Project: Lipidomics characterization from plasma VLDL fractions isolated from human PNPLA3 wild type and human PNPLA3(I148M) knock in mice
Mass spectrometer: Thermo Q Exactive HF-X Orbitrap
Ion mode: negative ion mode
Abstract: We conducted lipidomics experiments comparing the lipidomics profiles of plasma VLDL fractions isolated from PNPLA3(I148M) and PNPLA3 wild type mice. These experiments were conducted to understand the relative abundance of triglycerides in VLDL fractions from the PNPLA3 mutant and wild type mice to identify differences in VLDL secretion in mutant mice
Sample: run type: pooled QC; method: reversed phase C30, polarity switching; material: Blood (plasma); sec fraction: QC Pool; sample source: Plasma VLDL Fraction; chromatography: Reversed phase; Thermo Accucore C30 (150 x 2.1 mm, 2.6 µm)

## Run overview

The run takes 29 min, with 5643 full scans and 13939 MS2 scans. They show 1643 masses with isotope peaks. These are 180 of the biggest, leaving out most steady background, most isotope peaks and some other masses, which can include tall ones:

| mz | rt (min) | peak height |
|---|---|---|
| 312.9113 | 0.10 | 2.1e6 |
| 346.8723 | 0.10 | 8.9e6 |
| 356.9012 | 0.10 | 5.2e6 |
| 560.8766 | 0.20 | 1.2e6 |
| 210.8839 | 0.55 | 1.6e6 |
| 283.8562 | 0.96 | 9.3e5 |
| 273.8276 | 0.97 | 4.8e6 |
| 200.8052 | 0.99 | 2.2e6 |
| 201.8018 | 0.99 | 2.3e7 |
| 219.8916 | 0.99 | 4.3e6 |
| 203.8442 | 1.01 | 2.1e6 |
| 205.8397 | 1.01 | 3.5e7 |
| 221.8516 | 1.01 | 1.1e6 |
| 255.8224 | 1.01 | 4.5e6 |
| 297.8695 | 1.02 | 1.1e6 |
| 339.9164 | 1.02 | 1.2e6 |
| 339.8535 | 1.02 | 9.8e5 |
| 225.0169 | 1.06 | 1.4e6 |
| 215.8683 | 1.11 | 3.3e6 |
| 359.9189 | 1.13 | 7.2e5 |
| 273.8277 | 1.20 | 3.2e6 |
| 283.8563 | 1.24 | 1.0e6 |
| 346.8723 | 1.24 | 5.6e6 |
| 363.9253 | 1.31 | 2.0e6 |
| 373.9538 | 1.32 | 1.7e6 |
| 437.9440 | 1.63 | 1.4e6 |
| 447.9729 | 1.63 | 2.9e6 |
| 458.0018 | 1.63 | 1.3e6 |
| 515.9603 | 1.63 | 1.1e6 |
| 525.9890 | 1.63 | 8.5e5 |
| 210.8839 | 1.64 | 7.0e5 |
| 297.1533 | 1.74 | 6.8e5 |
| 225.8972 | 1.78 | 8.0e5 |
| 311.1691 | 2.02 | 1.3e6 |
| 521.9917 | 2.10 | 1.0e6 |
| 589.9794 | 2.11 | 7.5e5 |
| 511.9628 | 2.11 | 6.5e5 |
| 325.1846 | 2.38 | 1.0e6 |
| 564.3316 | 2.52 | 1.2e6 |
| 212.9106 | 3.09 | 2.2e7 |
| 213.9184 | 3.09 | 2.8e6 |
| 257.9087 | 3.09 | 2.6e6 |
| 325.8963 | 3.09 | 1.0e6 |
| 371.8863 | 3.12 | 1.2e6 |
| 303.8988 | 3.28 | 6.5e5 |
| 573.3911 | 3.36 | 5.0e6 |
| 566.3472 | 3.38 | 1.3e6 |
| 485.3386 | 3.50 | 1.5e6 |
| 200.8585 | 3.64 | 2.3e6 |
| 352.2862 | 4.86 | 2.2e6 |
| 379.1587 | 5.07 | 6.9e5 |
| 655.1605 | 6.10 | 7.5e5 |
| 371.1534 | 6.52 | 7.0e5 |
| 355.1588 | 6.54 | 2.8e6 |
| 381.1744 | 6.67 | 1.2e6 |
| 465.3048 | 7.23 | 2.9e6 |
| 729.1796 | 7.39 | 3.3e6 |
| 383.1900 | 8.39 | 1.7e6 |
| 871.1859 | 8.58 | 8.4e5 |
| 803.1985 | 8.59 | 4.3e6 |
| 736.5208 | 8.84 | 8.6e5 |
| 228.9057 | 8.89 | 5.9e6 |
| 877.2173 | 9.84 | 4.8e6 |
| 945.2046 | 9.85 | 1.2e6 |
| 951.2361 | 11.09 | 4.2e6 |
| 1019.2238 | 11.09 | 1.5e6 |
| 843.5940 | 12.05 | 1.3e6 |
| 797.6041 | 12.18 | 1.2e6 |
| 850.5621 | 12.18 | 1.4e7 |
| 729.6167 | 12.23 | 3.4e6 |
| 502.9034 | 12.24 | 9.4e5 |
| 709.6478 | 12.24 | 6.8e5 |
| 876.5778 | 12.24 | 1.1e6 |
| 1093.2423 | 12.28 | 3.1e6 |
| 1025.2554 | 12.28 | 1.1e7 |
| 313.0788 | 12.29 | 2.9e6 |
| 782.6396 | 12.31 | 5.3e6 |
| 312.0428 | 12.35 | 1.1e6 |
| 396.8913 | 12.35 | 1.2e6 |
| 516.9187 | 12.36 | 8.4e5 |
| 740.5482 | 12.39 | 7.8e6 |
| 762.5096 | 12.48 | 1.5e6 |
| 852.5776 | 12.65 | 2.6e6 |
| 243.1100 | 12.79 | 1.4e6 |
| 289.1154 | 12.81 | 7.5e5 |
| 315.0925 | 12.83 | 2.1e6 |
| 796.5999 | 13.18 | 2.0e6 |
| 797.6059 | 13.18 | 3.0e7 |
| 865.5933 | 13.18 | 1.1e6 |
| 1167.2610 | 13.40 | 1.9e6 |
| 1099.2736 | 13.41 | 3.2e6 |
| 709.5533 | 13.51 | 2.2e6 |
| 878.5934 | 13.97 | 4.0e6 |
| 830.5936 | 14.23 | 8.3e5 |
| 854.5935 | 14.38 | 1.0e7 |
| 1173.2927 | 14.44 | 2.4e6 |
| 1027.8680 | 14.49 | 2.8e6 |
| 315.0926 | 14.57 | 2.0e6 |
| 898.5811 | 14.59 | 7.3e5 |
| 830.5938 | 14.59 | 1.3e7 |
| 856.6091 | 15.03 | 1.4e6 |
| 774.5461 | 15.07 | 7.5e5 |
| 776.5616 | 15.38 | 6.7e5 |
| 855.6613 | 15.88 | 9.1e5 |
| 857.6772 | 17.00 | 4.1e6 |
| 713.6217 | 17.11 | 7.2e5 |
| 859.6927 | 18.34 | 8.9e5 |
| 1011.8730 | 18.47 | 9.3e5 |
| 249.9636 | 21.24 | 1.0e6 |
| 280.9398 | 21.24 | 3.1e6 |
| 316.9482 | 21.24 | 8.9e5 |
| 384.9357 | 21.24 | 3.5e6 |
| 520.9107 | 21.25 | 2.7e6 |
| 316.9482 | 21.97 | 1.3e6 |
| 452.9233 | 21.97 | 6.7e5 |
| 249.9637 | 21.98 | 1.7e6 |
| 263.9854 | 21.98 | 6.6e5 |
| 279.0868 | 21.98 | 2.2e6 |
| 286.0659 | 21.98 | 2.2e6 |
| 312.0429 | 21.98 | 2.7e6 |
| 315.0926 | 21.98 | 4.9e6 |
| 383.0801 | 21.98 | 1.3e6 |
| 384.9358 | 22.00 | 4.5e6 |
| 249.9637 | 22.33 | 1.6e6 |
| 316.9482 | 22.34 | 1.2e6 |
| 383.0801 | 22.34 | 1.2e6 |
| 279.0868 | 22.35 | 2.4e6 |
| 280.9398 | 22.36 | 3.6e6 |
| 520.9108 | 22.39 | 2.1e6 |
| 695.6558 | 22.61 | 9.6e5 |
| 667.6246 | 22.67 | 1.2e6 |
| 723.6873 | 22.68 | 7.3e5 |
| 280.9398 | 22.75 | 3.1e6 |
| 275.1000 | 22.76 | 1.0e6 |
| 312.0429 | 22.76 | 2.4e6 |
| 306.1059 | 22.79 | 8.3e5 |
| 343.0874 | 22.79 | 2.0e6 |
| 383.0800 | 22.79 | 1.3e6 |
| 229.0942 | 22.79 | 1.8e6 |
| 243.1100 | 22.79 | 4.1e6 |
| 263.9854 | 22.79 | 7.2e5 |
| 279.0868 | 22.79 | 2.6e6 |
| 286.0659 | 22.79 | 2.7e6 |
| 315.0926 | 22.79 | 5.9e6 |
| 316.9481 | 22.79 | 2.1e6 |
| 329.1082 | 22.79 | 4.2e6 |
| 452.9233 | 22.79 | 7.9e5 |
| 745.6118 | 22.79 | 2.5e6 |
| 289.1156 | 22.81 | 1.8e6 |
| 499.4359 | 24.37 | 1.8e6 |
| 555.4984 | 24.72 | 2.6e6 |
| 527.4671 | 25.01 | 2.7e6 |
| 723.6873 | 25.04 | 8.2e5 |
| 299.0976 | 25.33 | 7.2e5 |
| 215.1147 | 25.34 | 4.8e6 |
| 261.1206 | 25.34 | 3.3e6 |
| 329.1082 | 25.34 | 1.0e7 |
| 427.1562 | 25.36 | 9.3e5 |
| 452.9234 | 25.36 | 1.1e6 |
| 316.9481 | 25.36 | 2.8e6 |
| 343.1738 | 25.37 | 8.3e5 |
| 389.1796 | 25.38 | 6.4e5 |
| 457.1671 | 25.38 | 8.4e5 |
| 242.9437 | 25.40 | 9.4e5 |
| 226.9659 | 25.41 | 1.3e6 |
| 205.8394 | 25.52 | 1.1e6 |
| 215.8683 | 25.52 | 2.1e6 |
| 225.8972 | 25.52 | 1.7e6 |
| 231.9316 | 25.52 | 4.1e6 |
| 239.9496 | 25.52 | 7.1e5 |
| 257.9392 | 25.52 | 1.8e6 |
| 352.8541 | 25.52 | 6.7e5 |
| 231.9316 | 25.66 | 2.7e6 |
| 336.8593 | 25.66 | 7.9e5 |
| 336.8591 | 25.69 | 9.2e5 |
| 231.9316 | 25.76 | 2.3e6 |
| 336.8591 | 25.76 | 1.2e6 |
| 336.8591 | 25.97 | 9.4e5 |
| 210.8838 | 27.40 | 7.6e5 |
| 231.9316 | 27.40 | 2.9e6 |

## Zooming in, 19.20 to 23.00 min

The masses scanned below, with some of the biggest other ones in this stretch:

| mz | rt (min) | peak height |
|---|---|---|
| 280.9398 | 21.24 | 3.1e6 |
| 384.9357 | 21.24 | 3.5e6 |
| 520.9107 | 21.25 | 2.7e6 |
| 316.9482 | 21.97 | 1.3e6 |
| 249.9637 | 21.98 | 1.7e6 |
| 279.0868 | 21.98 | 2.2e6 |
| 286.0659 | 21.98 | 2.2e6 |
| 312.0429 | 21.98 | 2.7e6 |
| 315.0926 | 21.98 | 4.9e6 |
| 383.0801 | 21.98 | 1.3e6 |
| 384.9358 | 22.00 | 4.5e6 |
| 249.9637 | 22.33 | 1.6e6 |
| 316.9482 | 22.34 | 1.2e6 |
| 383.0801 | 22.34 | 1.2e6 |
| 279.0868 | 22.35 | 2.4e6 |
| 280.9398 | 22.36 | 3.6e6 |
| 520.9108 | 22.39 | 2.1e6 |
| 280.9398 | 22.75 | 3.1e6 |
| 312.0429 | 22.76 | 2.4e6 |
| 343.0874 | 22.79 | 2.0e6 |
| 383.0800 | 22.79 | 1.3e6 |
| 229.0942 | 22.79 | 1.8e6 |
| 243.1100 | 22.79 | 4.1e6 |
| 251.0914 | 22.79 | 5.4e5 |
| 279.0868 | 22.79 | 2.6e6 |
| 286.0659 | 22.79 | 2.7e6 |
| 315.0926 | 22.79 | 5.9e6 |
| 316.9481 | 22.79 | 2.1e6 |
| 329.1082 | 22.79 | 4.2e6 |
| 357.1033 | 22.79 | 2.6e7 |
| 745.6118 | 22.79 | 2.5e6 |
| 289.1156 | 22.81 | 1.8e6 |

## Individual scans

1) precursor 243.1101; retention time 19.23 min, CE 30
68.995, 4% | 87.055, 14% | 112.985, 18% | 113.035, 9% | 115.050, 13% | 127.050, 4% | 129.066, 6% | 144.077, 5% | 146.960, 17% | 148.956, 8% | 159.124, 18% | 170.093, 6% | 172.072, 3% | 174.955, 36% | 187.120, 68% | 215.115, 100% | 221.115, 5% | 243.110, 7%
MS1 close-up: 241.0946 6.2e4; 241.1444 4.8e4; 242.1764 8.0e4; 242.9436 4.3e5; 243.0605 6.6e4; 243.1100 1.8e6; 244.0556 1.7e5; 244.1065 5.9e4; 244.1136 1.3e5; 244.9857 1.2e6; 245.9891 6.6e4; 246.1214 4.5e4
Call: Probably not a sample metabolite as such: magnesium adduct ion, MgC11H15N4O-. Confidence 0.50.

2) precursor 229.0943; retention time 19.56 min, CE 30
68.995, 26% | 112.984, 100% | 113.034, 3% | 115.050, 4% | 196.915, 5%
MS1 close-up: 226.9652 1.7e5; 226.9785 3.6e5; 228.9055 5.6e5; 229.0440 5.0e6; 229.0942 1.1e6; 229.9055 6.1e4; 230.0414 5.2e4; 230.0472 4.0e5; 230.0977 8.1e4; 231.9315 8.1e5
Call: Ion formula probably C8H13N4O4-. This ion alone may not settle the call. Much of the strong signal is not assigned to this ion. The spectrum may be mixed.

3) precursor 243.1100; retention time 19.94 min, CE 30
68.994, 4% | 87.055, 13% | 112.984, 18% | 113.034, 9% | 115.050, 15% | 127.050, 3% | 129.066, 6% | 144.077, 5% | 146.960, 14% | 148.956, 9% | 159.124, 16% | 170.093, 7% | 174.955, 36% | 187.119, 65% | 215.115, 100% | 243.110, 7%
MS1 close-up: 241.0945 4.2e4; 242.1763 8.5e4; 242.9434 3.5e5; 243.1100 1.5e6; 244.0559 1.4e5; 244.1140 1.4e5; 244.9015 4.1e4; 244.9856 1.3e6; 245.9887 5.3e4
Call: Probably not a sample metabolite as such: magnesium adduct ion, MgC11H15N4O-. Confidence 0.50.

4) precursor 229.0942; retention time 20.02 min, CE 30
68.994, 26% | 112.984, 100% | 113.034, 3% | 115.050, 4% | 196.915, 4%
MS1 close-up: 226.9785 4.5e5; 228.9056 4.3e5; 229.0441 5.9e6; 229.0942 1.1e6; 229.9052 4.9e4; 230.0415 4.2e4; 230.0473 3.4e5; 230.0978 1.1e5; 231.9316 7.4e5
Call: Ion formula probably C8H13N4O4-. This ion alone may not settle the call. Much of the strong signal is not assigned to this ion. The spectrum may be mixed.

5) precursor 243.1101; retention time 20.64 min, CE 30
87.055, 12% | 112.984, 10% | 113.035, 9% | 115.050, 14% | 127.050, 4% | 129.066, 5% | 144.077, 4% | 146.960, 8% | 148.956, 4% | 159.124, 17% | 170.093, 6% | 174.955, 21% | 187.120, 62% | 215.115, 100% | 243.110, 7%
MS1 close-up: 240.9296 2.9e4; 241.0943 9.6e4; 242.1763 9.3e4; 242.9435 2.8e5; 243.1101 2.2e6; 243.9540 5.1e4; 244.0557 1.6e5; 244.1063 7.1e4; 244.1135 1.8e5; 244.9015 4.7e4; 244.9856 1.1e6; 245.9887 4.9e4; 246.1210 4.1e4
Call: Probably not a sample metabolite as such: magnesium adduct ion, MgC11H15N4O-. Confidence 0.50.

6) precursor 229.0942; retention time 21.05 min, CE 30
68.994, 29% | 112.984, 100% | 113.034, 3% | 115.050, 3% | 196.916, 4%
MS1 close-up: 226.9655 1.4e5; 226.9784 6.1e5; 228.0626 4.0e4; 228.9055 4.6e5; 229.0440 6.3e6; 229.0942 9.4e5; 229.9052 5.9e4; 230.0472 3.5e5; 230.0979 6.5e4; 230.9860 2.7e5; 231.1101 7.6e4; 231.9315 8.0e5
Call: Ion formula probably C8H13N4O4-. This ion alone may not settle the call. Much of the strong signal is not assigned to this ion. The spectrum may be mixed.

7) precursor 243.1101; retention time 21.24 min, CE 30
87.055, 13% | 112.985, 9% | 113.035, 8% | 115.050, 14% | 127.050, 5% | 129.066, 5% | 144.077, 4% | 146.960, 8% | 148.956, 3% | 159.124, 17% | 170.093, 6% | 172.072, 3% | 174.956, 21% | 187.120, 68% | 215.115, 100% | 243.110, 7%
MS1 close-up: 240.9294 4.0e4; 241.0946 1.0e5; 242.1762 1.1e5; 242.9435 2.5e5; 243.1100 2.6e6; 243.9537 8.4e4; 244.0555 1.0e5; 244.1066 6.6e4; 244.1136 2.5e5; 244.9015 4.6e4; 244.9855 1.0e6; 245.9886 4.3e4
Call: Probably not a sample metabolite as such: magnesium adduct ion, MgC11H15N4O-. Confidence 0.50.

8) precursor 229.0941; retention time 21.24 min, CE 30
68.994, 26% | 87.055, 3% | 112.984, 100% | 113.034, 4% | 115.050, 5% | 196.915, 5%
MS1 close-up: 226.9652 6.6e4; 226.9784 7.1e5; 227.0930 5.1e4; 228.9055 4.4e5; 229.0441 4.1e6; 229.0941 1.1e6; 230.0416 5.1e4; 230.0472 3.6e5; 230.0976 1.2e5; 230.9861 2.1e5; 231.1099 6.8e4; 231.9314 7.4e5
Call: Ion formula probably C8H13N4O4-. This ion alone may not settle the call. Much of the strong signal is not assigned to this ion. The spectrum may be mixed.

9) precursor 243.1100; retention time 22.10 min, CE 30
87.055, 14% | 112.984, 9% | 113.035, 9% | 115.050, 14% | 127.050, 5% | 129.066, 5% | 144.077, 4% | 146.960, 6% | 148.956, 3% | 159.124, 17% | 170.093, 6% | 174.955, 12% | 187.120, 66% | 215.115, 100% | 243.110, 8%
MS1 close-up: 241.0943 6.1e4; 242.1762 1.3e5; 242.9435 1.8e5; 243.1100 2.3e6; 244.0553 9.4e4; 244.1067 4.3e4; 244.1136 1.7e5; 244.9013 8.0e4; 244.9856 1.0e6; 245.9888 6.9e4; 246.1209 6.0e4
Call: Probably not a sample metabolite as such: magnesium adduct ion, MgC11H15N4O-. Confidence 0.50.

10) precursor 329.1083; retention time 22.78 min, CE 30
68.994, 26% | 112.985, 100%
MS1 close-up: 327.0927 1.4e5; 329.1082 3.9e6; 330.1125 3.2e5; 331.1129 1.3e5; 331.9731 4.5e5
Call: C10H16F3N4O5-; most likely C8H16N4O3 as [M+CF3COO]-. No structure assigned. Confidence 0.82. Class: Carboxylic acids and derivatives. This ion alone may not settle the call.
Assigned peaks: 112.985: C2F3O2-

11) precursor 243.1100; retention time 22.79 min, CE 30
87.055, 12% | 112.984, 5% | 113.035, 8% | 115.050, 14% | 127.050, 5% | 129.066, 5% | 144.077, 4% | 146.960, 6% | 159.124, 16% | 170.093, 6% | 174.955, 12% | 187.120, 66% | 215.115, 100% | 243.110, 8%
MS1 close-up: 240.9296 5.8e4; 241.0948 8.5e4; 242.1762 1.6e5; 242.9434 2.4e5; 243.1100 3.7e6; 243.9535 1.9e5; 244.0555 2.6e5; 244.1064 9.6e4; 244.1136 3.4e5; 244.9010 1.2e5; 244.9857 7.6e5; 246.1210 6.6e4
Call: Probably not a sample metabolite as such: magnesium adduct ion, MgC11H15N4O-. Confidence 0.50.

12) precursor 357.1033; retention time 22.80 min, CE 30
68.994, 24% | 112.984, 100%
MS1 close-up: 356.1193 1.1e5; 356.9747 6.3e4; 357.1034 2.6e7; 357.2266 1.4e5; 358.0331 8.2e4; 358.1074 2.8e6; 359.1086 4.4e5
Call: Ion formula probably C11H18N4NaO8-. This ion alone may not settle the call. Confidence 0.58.
Assigned peaks: 112.984: C2H2NaO4-

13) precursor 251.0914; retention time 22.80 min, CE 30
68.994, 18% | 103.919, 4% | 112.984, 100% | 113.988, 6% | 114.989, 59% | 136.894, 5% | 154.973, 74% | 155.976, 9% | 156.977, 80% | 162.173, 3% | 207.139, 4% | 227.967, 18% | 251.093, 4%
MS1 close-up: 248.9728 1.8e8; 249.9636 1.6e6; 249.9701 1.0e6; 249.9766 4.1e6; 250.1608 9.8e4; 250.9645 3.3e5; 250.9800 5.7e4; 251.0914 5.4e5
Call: Ion formula probably C8H16ClN4O3-. This ion alone may not settle the call. Much of the strong signal is not assigned to this ion.

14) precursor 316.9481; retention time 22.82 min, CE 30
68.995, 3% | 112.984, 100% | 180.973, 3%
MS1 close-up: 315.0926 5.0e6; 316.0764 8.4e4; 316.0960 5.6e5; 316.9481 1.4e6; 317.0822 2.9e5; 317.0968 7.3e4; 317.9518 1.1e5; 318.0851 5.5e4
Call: Likely inorganic or metal-containing ion. Confidence 0.80.

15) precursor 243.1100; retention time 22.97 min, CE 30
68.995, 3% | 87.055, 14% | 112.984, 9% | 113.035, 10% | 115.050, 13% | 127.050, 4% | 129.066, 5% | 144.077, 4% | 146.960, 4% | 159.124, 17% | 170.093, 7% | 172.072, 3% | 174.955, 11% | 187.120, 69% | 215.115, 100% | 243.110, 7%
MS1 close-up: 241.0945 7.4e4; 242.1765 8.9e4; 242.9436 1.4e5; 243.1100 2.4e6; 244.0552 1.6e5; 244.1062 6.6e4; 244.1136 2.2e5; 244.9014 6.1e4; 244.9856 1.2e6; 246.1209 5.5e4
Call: Probably not a sample metabolite as such: magnesium adduct ion, MgC11H15N4O-. Confidence 0.50.

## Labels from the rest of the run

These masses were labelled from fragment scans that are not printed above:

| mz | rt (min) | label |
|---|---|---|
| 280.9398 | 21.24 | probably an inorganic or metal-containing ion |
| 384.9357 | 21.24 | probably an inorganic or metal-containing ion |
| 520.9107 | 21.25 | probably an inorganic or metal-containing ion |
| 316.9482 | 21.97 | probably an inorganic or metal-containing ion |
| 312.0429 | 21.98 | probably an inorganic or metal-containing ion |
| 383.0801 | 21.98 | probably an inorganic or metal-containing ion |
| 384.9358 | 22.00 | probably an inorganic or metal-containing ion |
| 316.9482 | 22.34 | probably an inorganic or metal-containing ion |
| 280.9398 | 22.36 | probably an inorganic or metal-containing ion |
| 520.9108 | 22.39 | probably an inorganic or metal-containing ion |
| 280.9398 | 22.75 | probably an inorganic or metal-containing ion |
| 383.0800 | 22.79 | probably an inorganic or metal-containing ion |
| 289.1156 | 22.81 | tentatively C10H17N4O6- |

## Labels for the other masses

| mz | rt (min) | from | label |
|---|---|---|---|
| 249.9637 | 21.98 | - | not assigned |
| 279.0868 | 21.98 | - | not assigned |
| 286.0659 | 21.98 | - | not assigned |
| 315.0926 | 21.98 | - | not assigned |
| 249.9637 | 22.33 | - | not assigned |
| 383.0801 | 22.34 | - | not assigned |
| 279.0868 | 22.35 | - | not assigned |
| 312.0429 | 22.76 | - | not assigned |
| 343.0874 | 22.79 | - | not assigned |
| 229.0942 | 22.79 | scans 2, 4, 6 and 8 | tentatively C8H13N4O4- (the spectrum may be mixed) |
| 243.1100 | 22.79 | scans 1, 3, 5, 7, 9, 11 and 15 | probably a magnesium adduct ion |
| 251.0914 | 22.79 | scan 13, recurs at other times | tentatively C8H16ClN4O3- (the spectrum may be mixed) (perhaps background, or a peak's tail) |
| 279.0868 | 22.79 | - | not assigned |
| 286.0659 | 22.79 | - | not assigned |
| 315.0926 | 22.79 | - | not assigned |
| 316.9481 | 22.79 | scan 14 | probably an inorganic or metal-containing ion |
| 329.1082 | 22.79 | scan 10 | probably C8H16N4O3 [M+CF3COO]- |
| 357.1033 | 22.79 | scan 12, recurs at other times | tentatively C11H18N4NaO8- (perhaps background, or a peak's tail) |
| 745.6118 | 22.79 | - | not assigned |